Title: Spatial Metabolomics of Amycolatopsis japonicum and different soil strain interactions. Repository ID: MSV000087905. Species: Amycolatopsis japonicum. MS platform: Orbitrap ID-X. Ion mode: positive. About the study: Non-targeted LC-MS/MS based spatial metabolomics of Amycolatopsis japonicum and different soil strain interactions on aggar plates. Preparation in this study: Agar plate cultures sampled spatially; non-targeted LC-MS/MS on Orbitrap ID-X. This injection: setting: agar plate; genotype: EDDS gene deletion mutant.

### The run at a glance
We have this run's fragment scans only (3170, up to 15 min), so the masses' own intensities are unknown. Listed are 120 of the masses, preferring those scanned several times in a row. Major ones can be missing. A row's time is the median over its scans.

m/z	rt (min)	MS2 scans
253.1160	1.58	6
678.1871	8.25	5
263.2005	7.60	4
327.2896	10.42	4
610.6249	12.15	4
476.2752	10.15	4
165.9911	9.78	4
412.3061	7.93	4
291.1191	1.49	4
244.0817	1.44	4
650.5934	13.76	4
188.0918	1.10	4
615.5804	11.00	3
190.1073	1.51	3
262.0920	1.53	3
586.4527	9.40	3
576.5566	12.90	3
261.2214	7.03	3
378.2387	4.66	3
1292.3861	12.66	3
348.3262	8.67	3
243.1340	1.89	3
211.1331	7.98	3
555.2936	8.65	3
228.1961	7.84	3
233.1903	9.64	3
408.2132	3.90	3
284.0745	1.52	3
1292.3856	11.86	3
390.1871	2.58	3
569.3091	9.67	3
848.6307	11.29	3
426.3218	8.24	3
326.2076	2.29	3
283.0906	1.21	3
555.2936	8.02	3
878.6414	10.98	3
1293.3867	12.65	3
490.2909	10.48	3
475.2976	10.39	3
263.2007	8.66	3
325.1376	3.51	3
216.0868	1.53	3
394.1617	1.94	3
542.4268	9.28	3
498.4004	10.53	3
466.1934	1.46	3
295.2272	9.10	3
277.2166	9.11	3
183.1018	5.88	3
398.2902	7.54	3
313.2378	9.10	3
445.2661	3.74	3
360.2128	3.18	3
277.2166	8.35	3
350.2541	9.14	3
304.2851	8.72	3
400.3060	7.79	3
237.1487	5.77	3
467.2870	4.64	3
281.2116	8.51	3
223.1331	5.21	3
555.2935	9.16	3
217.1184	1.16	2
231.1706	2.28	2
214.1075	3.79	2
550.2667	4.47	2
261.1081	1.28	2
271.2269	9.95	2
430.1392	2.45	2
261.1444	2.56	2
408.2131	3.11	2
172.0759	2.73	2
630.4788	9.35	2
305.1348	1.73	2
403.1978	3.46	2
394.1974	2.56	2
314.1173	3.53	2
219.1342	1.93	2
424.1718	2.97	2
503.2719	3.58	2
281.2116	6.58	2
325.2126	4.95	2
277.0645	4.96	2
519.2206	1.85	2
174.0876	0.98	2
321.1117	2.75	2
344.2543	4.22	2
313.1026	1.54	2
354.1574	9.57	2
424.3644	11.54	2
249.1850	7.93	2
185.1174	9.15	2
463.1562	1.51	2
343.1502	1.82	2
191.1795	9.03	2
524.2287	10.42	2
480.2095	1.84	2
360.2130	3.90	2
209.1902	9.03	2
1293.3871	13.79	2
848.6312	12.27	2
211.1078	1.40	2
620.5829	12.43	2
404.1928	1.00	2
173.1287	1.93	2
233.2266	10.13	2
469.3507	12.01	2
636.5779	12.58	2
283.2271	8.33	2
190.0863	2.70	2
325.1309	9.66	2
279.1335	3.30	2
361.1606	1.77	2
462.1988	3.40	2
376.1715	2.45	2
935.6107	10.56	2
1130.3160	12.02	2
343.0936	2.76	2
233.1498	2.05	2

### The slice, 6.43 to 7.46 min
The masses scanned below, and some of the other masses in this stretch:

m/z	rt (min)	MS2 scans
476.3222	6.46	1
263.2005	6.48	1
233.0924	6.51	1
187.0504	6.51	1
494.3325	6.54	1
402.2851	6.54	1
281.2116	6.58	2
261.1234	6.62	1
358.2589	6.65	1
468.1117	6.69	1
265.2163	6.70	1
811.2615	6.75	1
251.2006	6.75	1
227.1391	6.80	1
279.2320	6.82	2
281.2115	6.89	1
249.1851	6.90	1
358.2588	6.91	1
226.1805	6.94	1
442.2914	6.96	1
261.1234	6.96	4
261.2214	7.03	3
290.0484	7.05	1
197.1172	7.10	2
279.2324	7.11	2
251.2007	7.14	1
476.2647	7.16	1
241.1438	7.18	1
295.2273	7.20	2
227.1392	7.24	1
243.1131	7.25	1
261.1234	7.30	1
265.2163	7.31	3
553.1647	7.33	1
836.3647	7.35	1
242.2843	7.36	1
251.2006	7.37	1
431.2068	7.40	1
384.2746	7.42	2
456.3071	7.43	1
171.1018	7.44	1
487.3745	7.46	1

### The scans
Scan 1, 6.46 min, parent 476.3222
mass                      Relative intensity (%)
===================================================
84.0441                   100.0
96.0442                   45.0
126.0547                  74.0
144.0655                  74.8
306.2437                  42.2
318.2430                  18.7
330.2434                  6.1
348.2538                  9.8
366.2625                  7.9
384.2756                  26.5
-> Ion C24H46NO8+, likely [M+H]+ of C24H45NO8; structure open. Likely class: Organooxygen compounds.
Peaks:
- 84.0441 C4H6NO+
- 96.0442 C5H6NO+
- 126.0547 C6H8NO2+
- 144.0655 C6H10NO3+
- 330.2434 C21H32NO2+
- 348.2538 C21H34NO3+
- 366.2625 C21H36NO4+

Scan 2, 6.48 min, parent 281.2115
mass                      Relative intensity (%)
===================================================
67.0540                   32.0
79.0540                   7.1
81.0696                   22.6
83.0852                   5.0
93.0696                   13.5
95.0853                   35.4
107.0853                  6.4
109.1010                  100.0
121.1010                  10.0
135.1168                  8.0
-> Ion formula C17H29O3+; adduct and structure open.
Peaks:
- 67.0540 C5H7+
- 79.0540 C6H7+
- 81.0696 C6H9+
- 83.0852 C6H11+ loss of C11H18O3
- 93.0696 C7H9+ loss of C10H20O3
- 95.0853 C7H11+ loss of C10H18O3
- 107.0853 C8H11+ loss of C9H18O3
- 109.1010 C8H13+ loss of C9H16O3
- 121.1010 C9H13+ loss of C8H16O3
- 135.1168 C10H15+ loss of C7H14O3

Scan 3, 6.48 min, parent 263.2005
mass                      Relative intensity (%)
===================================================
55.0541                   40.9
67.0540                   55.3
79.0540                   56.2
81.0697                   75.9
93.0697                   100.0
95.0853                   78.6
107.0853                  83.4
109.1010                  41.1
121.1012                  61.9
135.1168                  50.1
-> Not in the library, but it fragments like FA 18:4 offset by -14.0157 = -CH2. So [M+H]+ of C17H26O2. Most simply one CH2 fewer (demethylated form or lower homolog), position undetermined. The scaffold is a hypothesis.
Peaks:
- 55.0541 C4H7+
- 67.0540 C5H7+ loss of C12H20O2
- 79.0540 C6H7+ loss of C11H20O2
- 81.0697 C6H9+ loss of C11H18O2
- 93.0697 C7H9+ loss of C10H18O2
- 95.0853 C7H11+ loss of C10H16O2
- 107.0853 C8H11+ loss of C9H16O2
- 109.1010 C8H13+ loss of C9H14O2
- 121.1012 C9H13+ loss of C8H14O2
- 135.1168 C10H15+ loss of C7H12O2

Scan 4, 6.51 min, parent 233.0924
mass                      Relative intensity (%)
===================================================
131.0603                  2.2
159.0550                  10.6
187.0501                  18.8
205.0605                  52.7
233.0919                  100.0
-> nalidixic acid, C12H12N2O3, [M+H]+, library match (level 2). SMILES CCn1cc(C(=O)O)c(=O)c2ccc(C)nc21.
Peaks:
- 131.0603 C8H7N2+ loss of C4H6O3
- 159.0550 C9H7N2O+ loss of C3H6O2
- 187.0501 C10H7N2O2+ loss of C2H6O
- 205.0605 C10H9N2O3+ loss of C2H4
- 233.0919 C12H13N2O3+ (precursor)

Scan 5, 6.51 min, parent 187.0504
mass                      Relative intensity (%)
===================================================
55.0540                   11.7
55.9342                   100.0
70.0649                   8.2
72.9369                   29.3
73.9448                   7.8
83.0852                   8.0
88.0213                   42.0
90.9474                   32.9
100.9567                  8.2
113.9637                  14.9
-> Ion formula C10H7N2O2+; adduct and structure open. May be an in-source fragment. Much of the strong signal is not assigned to this ion.

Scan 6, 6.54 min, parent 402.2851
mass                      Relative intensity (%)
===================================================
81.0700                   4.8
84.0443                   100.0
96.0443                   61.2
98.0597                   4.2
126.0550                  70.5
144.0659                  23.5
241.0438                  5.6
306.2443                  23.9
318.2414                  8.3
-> Ion C21H40NO6+, likely [M+H]+ of C21H39NO6; structure open. Likely class: Organooxygen compounds.
Peaks:
- 81.0700 C6H9+
- 84.0443 C4H6NO+
- 96.0443 C5H6NO+
- 98.0597 C5H8NO+
- 126.0550 C6H8NO2+
- 144.0659 C6H10NO3+
- 318.2414 C20H32NO2+

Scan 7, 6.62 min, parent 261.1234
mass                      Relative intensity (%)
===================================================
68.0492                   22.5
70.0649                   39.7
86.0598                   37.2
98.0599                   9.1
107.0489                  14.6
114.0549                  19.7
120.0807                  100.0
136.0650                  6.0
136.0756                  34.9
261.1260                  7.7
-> Ion formula C14H17N2O3+; adduct and structure open.
Peaks:
- 68.0492 C4H6N+ loss of C10H11NO3
- 70.0649 C4H8N+ loss of C10H9NO3
- 86.0598 C4H8NO+ loss of C10H9NO2
- 98.0599 C5H8NO+ loss of C9H9NO2
- 107.0489 C7H7O+ loss of C7H10N2O2
- 114.0549 C5H8NO2+ loss of C9H9NO
- 120.0807 C8H10N+ loss of C6H7NO3
- 136.0756 C8H10NO+ loss of C6H7NO2
- 261.1260 C14H17N2O3+ (precursor)

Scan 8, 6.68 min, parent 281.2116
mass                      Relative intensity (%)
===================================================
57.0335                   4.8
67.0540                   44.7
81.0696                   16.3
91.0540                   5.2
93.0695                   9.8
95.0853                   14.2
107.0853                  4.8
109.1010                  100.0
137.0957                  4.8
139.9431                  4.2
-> Ion formula C17H29O3+; adduct and structure open.
Peaks:
- 57.0335 C3H5O+
- 67.0540 C5H7+
- 81.0696 C6H9+
- 91.0540 C7H7+ loss of C10H22O3
- 93.0695 C7H9+ loss of C10H20O3
- 95.0853 C7H11+ loss of C10H18O3
- 107.0853 C8H11+ loss of C9H18O3
- 109.1010 C8H13+ loss of C9H16O3
- 137.0957 C9H13O+ loss of C8H16O2

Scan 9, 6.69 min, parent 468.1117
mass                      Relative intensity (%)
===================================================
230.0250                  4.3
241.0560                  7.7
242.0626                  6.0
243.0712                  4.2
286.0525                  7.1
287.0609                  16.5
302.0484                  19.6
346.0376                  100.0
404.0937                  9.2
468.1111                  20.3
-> Formula candidates: C24H22NO7S+, score 0.38.

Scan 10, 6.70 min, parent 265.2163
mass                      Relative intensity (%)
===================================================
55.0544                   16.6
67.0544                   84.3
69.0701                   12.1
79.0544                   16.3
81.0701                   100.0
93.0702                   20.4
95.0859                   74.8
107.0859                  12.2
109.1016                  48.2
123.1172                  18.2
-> Ion formula C17H29O2+; adduct and structure open. Likely class: Fatty Acyls.
Peaks:
- 55.0544 C4H7+
- 67.0544 C5H7+ loss of C12H22O2
- 69.0701 C5H9+ loss of C12H20O2
- 79.0544 C6H7+ loss of C11H22O2
- 81.0701 C6H9+ loss of C11H20O2
- 93.0702 C7H9+ loss of C10H20O2
- 95.0859 C7H11+ loss of C10H18O2
- 107.0859 C8H11+ loss of C9H18O2
- 109.1016 C8H13+ loss of C9H16O2
- 123.1172 C9H15+ loss of C8H14O2

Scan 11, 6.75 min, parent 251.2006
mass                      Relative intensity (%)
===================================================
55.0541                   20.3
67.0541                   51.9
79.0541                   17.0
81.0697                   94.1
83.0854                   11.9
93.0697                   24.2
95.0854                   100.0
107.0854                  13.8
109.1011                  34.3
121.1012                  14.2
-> Ion formula C16H27O2+; adduct and structure open.
Peaks:
- 55.0541 C4H7+ loss of C12H20O2
- 67.0541 C5H7+ loss of C11H20O2
- 79.0541 C6H7+ loss of C10H20O2
- 81.0697 C6H9+ loss of C10H18O2
- 83.0854 C6H11+ loss of C10H16O2
- 93.0697 C7H9+ loss of C9H18O2
- 95.0854 C7H11+ loss of C9H16O2
- 107.0854 C8H11+ loss of C8H16O2
- 109.1011 C8H13+ loss of C8H14O2
- 121.1012 C9H13+ loss of C7H14O2

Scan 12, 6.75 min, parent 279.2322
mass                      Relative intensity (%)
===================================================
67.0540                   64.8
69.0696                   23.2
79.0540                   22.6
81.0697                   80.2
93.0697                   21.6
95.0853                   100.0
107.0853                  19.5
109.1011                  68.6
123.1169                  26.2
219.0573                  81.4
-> Ion formula C18H31O2+; adduct and structure open.
Peaks:
- 67.0540 C5H7+
- 69.0696 C5H9+
- 79.0540 C6H7+
- 81.0697 C6H9+ loss of C12H22O2
- 93.0697 C7H9+ loss of C11H22O2
- 95.0853 C7H11+ loss of C11H20O2
- 107.0853 C8H11+ loss of C10H20O2
- 109.1011 C8H13+ loss of C10H18O2
- 123.1169 C9H15+ loss of C9H16O2

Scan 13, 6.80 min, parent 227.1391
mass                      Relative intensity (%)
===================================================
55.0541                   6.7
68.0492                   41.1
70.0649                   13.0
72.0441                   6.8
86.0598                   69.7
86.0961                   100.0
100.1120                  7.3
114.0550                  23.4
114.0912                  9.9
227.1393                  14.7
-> [M+H]+ of C11H18N2O3. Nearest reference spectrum cyclo(L-Leu-L-4-Hyp), C1C(O)CN2C(=O)C(CC(C)C)NC(=O)C12; the fit is partial, so an isomer is as likely.
Peaks:
- 68.0492 C4H6N+ loss of C7H13NO3
- 70.0649 C4H8N+ loss of C7H11NO3
- 72.0441 C3H6NO+ loss of C8H13NO2
- 86.0598 C4H8NO+ loss of C7H11NO2
- 86.0961 C5H12N+ loss of C6H7NO3
- 114.0550 C5H8NO2+ loss of C6H11NO
- 114.0912 C6H12NO+ loss of C5H7NO2
- 227.1393 C11H19N2O3+ (precursor)

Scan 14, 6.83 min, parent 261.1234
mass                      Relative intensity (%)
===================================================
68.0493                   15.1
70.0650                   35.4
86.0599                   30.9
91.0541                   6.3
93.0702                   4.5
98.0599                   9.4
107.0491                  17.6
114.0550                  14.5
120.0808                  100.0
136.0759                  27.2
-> Ion C14H17N2O3+, likely [M+H]+ of C14H16N2O3; structure open. Likely class: Carboxylic acids and derivatives.
Peaks:
- 68.0493 C4H6N+ loss of C10H11NO3
- 70.0650 C4H8N+ loss of C10H9NO3
- 86.0599 C4H8NO+ loss of C10H9NO2
- 91.0541 C7H7+ loss of C7H10N2O3
- 93.0702 C7H9+ loss of C7H8N2O3
- 98.0599 C5H8NO+ loss of C9H9NO2
- 107.0491 C7H7O+ loss of C7H10N2O2
- 114.0550 C5H8NO2+ loss of C9H9NO
- 120.0808 C8H10N+ loss of C6H7NO3
- 136.0759 C8H10NO+ loss of C6H7NO2

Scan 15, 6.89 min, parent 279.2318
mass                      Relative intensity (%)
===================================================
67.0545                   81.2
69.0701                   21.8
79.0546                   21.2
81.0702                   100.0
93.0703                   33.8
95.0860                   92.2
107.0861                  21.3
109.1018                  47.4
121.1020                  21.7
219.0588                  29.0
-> Ion formula C18H31O2+; adduct and structure open.
Peaks:
- 67.0545 C5H7+
- 69.0701 C5H9+
- 79.0546 C6H7+
- 81.0702 C6H9+ loss of C12H22O2
- 93.0703 C7H9+ loss of C11H22O2
- 95.0860 C7H11+ loss of C11H20O2
- 107.0861 C8H11+ loss of C10H20O2
- 109.1018 C8H13+ loss of C10H18O2
- 121.1020 C9H13+ loss of C9H18O2

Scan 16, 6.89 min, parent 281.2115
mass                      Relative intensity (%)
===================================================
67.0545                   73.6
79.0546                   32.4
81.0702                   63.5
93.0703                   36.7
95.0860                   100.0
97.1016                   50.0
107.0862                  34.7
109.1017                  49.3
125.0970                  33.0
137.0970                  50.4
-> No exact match. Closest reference: FA 18:1;O2 ([M+H-H2O]+ 297.2424), shifted by -16.0313 (-CH4). Ion formula C17H29O3+. Treat the relationship as a lead only.
Peaks:
- 67.0545 C5H7+
- 79.0546 C6H7+
- 81.0702 C6H9+
- 93.0703 C7H9+ loss of C10H20O3
- 95.0860 C7H11+ loss of C10H18O3
- 97.1016 C7H13+ loss of C10H16O3
- 107.0862 C8H11+ loss of C9H18O3
- 109.1017 C8H13+ loss of C9H16O3
- 125.0970 C8H13O+ loss of C9H16O2
- 137.0970 C9H13O+ loss of C8H16O2

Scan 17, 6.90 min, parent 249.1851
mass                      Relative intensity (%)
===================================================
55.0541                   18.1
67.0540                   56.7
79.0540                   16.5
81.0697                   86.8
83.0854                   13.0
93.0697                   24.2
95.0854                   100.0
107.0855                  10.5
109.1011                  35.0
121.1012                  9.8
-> Ion formula C16H25O2+; adduct and structure open.
Peaks:
- 55.0541 C4H7+ loss of C12H18O2
- 67.0540 C5H7+ loss of C11H18O2
- 79.0540 C6H7+ loss of C10H18O2
- 81.0697 C6H9+ loss of C10H16O2
- 83.0854 C6H11+ loss of C10H14O2
- 93.0697 C7H9+ loss of C9H16O2
- 95.0854 C7H11+ loss of C9H14O2
- 107.0855 C8H11+ loss of C8H14O2
- 109.1011 C8H13+ loss of C8H12O2
- 121.1012 C9H13+ loss of C7H12O2

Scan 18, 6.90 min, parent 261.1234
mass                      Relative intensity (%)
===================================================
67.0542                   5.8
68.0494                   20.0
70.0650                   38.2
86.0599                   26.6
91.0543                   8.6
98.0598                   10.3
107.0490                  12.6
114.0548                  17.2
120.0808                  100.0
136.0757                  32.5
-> Ion formula C14H17N2O3+; adduct and structure open. Likely class: Carboxylic acids and derivatives.
Peaks:
- 67.0542 C5H7+ loss of C9H10N2O3
- 68.0494 C4H6N+ loss of C10H11NO3
- 70.0650 C4H8N+ loss of C10H9NO3
- 86.0599 C4H8NO+ loss of C10H9NO2
- 91.0543 C7H7+ loss of C7H10N2O3
- 98.0598 C5H8NO+ loss of C9H9NO2
- 107.0490 C7H7O+ loss of C7H10N2O2
- 114.0548 C5H8NO2+ loss of C9H9NO
- 120.0808 C8H10N+ loss of C6H7NO3
- 136.0757 C8H10NO+ loss of C6H7NO2

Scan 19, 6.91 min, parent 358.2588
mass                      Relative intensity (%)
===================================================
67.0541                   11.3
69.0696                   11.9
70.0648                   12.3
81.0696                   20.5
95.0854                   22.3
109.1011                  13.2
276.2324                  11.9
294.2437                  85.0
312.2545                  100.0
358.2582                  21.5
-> Ion formula C19H36NO5+; adduct and structure open.

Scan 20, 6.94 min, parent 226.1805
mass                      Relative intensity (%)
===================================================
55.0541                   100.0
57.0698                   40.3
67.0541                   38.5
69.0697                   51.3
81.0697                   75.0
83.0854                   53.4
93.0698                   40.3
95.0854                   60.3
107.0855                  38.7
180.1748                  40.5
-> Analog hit: FA 13:1;O2 | [M+H-H2O]+ | delta -0.9840 | +HN -O. That gives C13H24NO2+. Likely change: O replaced by NH (such as acid to amide). Treat the relationship as a lead only.
Peaks:
- 55.0541 C4H7+ loss of C9H17NO2
- 57.0698 C4H9+ loss of C9H15NO2
- 67.0541 C5H7+ loss of C8H17NO2
- 69.0697 C5H9+ loss of C8H15NO2
- 81.0697 C6H9+ loss of C7H15NO2
- 83.0854 C6H11+ loss of C7H13NO2
- 93.0698 C7H9+ loss of C6H15NO2
- 95.0854 C7H11+ loss of C6H13NO2
- 107.0855 C8H11+ loss of C5H13NO2
- 180.1748 C12H22N+ loss of CH2O2

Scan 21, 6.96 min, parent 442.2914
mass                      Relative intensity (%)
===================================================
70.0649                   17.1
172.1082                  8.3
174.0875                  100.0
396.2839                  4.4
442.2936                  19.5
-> Tentative composition C22H40N3O6+.
Peaks:
- 70.0649 C4H8N+
- 172.1082 C7H14N3O2+
- 174.0875 C6H12N3O3+
- 396.2839 C21H38N3O4+ loss of CH2O2
- 442.2936 C22H40N3O6+ (precursor)

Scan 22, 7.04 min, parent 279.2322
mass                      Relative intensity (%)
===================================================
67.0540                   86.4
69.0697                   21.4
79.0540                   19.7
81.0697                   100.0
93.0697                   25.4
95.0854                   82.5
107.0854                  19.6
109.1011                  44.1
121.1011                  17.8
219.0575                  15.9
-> Ion formula C18H31O2+; adduct and structure open. Likely class: Fatty Acyls.
Peaks:
- 67.0540 C5H7+
- 69.0697 C5H9+
- 79.0540 C6H7+
- 81.0697 C6H9+ loss of C12H22O2
- 93.0697 C7H9+ loss of C11H22O2
- 95.0854 C7H11+ loss of C11H20O2
- 107.0854 C8H11+ loss of C10H20O2
- 109.1011 C8H13+ loss of C10H18O2
- 121.1011 C9H13+ loss of C9H18O2

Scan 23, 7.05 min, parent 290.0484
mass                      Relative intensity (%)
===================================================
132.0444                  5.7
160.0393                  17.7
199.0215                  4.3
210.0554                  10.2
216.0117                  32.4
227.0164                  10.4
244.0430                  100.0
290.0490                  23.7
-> Ion C14H12NO4S+, likely [M+H]+ of C14H11NO4S; structure open.
Peaks:
- 132.0444 C8H6NO+ loss of C6H6O3S
- 160.0393 C9H6NO2+ loss of C5H6O2S
- 199.0215 C12H7OS+ loss of C2H5NO3
- 210.0554 C13H8NO2+ loss of CH4O2S
- 216.0117 C11H6NO2S+ loss of C3H6O2
- 227.0164 C13H7O2S+ loss of CH5NO2
- 244.0430 C13H10NO2S+ loss of CH2O2
- 290.0490 C14H12NO4S+ (precursor)

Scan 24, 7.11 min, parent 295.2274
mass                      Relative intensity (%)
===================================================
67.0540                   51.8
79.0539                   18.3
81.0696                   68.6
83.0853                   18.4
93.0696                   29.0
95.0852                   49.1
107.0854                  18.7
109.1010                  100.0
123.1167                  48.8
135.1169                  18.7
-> Ion formula C18H31O3+; adduct and structure open.
Peaks:
- 67.0540 C5H7+
- 79.0539 C6H7+
- 81.0696 C6H9+
- 83.0853 C6H11+
- 93.0696 C7H9+
- 95.0852 C7H11+
- 107.0854 C8H11+ loss of C10H20O3
- 109.1010 C8H13+ loss of C10H18O3
- 123.1167 C9H15+ loss of C9H16O3
- 135.1169 C10H15+ loss of C8H16O3

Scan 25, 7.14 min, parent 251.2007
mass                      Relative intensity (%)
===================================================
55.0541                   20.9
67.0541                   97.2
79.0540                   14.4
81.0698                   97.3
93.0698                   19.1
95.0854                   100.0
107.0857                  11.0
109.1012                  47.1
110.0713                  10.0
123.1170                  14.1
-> Ion formula C16H27O2+; adduct and structure open. Likely class: Fatty Acyls.
Peaks:
- 55.0541 C4H7+ loss of C12H20O2
- 67.0541 C5H7+ loss of C11H20O2
- 79.0540 C6H7+ loss of C10H20O2
- 81.0698 C6H9+ loss of C10H18O2
- 93.0698 C7H9+ loss of C9H18O2
- 95.0854 C7H11+ loss of C9H16O2
- 107.0857 C8H11+ loss of C8H16O2
- 109.1012 C8H13+ loss of C8H14O2
- 123.1170 C9H15+ loss of C7H12O2

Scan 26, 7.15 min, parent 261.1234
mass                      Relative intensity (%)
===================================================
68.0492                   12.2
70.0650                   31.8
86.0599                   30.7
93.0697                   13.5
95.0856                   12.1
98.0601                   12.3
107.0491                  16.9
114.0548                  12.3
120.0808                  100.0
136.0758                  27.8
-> Ion C14H17N2O3+, likely [M+H]+ of C14H16N2O3; structure open.
Peaks:
- 68.0492 C4H6N+ loss of C10H11NO3
- 70.0650 C4H8N+ loss of C10H9NO3
- 86.0599 C4H8NO+ loss of C10H9NO2
- 93.0697 C7H9+ loss of C7H8N2O3
- 95.0856 C7H11+ loss of C7H6N2O3
- 98.0601 C5H8NO+ loss of C9H9NO2
- 107.0491 C7H7O+ loss of C7H10N2O2
- 114.0548 C5H8NO2+ loss of C9H9NO
- 120.0808 C8H10N+ loss of C6H7NO3
- 136.0758 C8H10NO+ loss of C6H7NO2

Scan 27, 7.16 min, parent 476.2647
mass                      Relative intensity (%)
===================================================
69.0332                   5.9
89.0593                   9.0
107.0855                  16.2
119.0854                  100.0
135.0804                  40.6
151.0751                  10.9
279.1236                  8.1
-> Tentative composition C26H38NO7+.
Peaks:
- 69.0332 C4H5O+
- 107.0855 C8H11+
- 119.0854 C9H11+
- 135.0804 C9H11O+
- 151.0751 C9H11O2+

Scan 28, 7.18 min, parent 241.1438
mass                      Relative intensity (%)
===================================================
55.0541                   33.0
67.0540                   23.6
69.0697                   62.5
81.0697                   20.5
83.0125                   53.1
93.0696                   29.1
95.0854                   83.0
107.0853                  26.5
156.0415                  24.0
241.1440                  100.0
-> Ion C13H21O4+, likely [M+H]+ of C13H20O4; structure open.
Peaks:
- 55.0541 C4H7+ loss of C9H14O4
- 67.0540 C5H7+ loss of C8H14O4
- 69.0697 C5H9+ loss of C8H12O4
- 81.0697 C6H9+ loss of C7H12O4
- 83.0125 C4H3O2+ loss of C9H18O2
- 93.0696 C7H9+ loss of C6H12O4
- 95.0854 C7H11+ loss of C6H10O4
- 107.0853 C8H11+ loss of C5H10O4
- 156.0415 C7H8O4+•
- 241.1440 C13H21O4+ (precursor)

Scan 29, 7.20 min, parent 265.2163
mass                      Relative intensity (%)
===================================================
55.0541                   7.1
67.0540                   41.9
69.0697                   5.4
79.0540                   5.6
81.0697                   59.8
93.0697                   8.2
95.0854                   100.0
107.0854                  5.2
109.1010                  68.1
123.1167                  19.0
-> Ion formula C17H29O2+; adduct and structure open. Likely class: Fatty Acyls.
Peaks:
- 55.0541 C4H7+
- 67.0540 C5H7+ loss of C12H22O2
- 69.0697 C5H9+ loss of C12H20O2
- 79.0540 C6H7+ loss of C11H22O2
- 81.0697 C6H9+ loss of C11H20O2
- 93.0697 C7H9+ loss of C10H20O2
- 95.0854 C7H11+ loss of C10H18O2
- 107.0854 C8H11+ loss of C9H18O2
- 109.1010 C8H13+ loss of C9H16O2
- 123.1167 C9H15+ loss of C8H14O2

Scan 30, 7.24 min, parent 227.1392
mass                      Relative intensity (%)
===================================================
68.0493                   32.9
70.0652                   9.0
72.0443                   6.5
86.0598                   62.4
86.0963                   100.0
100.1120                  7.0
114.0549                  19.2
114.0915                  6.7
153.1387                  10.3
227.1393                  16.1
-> [M+H]+ of C11H18N2O3. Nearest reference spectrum cyclo(L-Leu-L-4-Hyp), CC(C)CC1NC(=O)C2CC(O)CN2C1=O; the fit is partial, so an isomer is as likely. (Organic acids and derivatives / Carboxylic acids and derivatives).
Peaks:
- 68.0493 C4H6N+ loss of C7H13NO3
- 86.0598 C4H8NO+ loss of C7H11NO2
- 86.0963 C5H12N+ loss of C6H7NO3
- 114.0549 C5H8NO2+ loss of C6H11NO
- 114.0915 C6H12NO+ loss of C5H7NO2
- 153.1387 C9H17N2+ loss of C2H2O3
- 227.1393 C11H19N2O3+ (precursor)

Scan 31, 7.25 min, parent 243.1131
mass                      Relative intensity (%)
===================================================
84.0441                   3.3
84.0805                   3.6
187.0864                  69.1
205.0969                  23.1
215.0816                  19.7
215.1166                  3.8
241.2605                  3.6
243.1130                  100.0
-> Ion formula C14H15N2O2+; adduct and structure open.
Peaks:
- 84.0441 C4H6NO+ loss of C10H9NO
- 84.0805 C5H10N+ loss of C9H5NO2
- 187.0864 C11H11N2O+ loss of C3H4O
- 205.0969 C11H13N2O2+ loss of C3H2
- 215.0816 C12H11N2O2+ loss of C2H4
- 243.1130 C14H15N2O2+ (precursor)

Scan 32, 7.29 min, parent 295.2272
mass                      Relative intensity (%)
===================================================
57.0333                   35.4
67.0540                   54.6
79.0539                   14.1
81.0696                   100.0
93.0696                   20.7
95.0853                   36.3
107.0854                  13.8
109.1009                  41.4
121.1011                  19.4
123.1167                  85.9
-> Ion formula C18H31O3+; adduct and structure open.
Peaks:
- 57.0333 C3H5O+
- 67.0540 C5H7+
- 79.0539 C6H7+
- 81.0696 C6H9+
- 93.0696 C7H9+
- 95.0853 C7H11+
- 107.0854 C8H11+ loss of C10H20O3
- 109.1009 C8H13+ loss of C10H18O3
- 121.1011 C9H13+ loss of C9H18O3
- 123.1167 C9H15+ loss of C9H16O3

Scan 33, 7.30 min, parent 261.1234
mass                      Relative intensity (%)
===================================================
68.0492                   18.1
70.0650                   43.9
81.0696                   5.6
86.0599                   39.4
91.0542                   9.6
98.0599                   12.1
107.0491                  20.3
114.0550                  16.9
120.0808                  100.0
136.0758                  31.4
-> Ion formula C14H17N2O3+; adduct and structure open. Likely class: Carboxylic acids and derivatives.
Peaks:
- 68.0492 C4H6N+ loss of C10H11NO3
- 70.0650 C4H8N+ loss of C10H9NO3
- 81.0696 C6H9+ loss of C8H8N2O3
- 86.0599 C4H8NO+ loss of C10H9NO2
- 91.0542 C7H7+ loss of C7H10N2O3
- 98.0599 C5H8NO+ loss of C9H9NO2
- 107.0491 C7H7O+ loss of C7H10N2O2
- 114.0550 C5H8NO2+ loss of C9H9NO
- 120.0808 C8H10N+ loss of C6H7NO3
- 136.0758 C8H10NO+ loss of C6H7NO2

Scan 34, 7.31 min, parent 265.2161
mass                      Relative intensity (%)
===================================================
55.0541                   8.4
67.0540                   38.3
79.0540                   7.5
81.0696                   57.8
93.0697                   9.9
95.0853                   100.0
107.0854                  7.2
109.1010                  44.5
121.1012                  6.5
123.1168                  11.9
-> Ion formula C17H29O2+; adduct and structure open. Likely class: Fatty Acyls.
Peaks:
- 55.0541 C4H7+
- 67.0540 C5H7+ loss of C12H22O2
- 79.0540 C6H7+ loss of C11H22O2
- 81.0696 C6H9+ loss of C11H20O2
- 93.0697 C7H9+ loss of C10H20O2
- 95.0853 C7H11+ loss of C10H18O2
- 107.0854 C8H11+ loss of C9H18O2
- 109.1010 C8H13+ loss of C9H16O2
- 121.1012 C9H13+ loss of C8H16O2
- 123.1168 C9H15+ loss of C8H14O2

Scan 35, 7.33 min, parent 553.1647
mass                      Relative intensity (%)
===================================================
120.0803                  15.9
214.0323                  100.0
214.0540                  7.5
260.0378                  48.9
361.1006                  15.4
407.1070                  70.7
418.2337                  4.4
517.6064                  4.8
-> Losses from the precursor: C6H10O4 to 407.1070. Fragments with one fitting formula: 120.0803 C8H10N+. Commonly read as 120.0803 (phenylalanine immonium), though other structures fit.

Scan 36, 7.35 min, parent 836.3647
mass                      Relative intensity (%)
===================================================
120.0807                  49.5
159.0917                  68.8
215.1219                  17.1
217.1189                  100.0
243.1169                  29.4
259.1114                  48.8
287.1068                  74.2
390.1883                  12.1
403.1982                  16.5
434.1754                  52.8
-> Fragments with one fitting formula: 159.0917 C10H11N2+, 120.0807 C8H10N+. Commonly read as 159.0917 (tryptophan immonium), 120.0807 (phenylalanine immonium), though other structures fit.

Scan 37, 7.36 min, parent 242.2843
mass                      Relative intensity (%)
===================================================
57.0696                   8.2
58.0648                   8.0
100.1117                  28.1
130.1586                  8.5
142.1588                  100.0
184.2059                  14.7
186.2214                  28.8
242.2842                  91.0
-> Level 2: Tetrabutylammonium | C16H36N | [M]+ | C(CC)C[N+](CCCC)(CCCC)CCCC Isomers are not excluded.
Peaks:
- 100.1117 C6H14N+ loss of C10H22
- 130.1586 C8H20N+ loss of C8H16
- 142.1588 C9H20N+ loss of C7H16
- 184.2059 C12H26N+ loss of C4H10
- 186.2214 C12H28N+ loss of C4H8
- 242.2842 C16H36N+ (precursor)

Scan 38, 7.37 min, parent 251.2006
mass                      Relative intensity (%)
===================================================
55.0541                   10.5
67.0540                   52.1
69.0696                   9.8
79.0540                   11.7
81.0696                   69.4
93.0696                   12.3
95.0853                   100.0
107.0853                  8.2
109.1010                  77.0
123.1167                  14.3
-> Ion formula C16H27O2+; adduct and structure open. Likely class: Fatty Acyls.
Peaks:
- 55.0541 C4H7+ loss of C12H20O2
- 67.0540 C5H7+ loss of C11H20O2
- 69.0696 C5H9+ loss of C11H18O2
- 79.0540 C6H7+ loss of C10H20O2
- 81.0696 C6H9+ loss of C10H18O2
- 93.0696 C7H9+ loss of C9H18O2
- 95.0853 C7H11+ loss of C9H16O2
- 107.0853 C8H11+ loss of C8H16O2
- 109.1010 C8H13+ loss of C8H14O2
- 123.1167 C9H15+ loss of C7H12O2

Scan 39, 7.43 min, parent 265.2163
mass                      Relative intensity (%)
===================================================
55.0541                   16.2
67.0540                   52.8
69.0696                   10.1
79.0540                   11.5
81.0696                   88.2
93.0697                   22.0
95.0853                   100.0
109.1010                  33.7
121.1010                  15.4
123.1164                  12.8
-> Ion formula C17H29O2+; adduct and structure open.
Peaks:
- 55.0541 C4H7+
- 67.0540 C5H7+ loss of C12H22O2
- 69.0696 C5H9+ loss of C12H20O2
- 79.0540 C6H7+ loss of C11H22O2
- 81.0696 C6H9+ loss of C11H20O2
- 93.0697 C7H9+ loss of C10H20O2
- 95.0853 C7H11+ loss of C10H18O2
- 109.1010 C8H13+ loss of C9H16O2
- 121.1010 C9H13+ loss of C8H16O2
- 123.1164 C9H15+ loss of C8H14O2

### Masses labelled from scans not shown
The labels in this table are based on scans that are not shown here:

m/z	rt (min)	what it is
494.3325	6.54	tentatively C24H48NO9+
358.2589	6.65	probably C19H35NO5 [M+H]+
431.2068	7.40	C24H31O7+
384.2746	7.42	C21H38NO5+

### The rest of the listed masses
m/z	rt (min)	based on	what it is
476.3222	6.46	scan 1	probably C24H45NO8 [M+H]+
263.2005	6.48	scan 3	probably C17H26O2 [M+H]+
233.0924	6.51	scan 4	putatively nalidixic acid, C12H12N2O3 [M+H]+
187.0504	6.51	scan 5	probably C10H7N2O2+ (the spectrum may be mixed)
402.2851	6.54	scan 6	probably C21H39NO6 [M+H]+
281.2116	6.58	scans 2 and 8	C17H29O3+
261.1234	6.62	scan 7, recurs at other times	C14H17N2O3+ (perhaps background, or a peak's tail)
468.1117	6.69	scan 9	not assigned
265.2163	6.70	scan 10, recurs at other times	C17H29O2+ (perhaps background, or a peak's tail)
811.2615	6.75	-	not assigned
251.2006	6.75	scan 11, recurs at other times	C16H27O2+ (perhaps background, or a peak's tail)
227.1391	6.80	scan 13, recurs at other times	tentatively cyclo(L-Leu-L-4-Hyp) or an isomer, C11H18N2O3 [M+H]+ (perhaps background, or a peak's tail)
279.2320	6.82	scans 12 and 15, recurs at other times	C18H31O2+ (perhaps background, or a peak's tail)
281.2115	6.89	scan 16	C17H29O3+
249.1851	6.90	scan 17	C16H25O2+
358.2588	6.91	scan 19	probably C19H36NO5+
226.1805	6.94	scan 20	C13H24NO2+
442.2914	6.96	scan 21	tentatively C22H40N3O6+
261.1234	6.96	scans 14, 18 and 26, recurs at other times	probably C14H16N2O3 [M+H]+ (perhaps background, or a peak's tail)
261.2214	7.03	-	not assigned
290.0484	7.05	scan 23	probably C14H11NO4S [M+H]+
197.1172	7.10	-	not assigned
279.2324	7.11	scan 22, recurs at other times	C18H31O2+ (perhaps background, or a peak's tail)
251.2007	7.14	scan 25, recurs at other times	C16H27O2+ (perhaps background, or a peak's tail)
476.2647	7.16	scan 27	tentatively C26H38NO7+
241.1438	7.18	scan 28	probably C13H20O4 [M+H]+
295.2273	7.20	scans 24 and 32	C18H31O3+
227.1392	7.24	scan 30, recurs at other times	tentatively cyclo(L-Leu-L-4-Hyp) or an isomer, C11H18N2O3 [M+H]+ (perhaps background, or a peak's tail)
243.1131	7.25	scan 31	C14H15N2O2+
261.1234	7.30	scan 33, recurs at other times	C14H17N2O3+ (perhaps background, or a peak's tail)
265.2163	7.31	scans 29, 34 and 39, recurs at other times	C17H29O2+ (perhaps background, or a peak's tail)
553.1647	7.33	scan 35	not assigned
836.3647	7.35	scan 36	not assigned
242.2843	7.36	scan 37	putatively Tetrabutylammonium, C16H36N [M]+, usually a lab contaminant
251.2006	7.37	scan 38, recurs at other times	C16H27O2+ (perhaps background, or a peak's tail)
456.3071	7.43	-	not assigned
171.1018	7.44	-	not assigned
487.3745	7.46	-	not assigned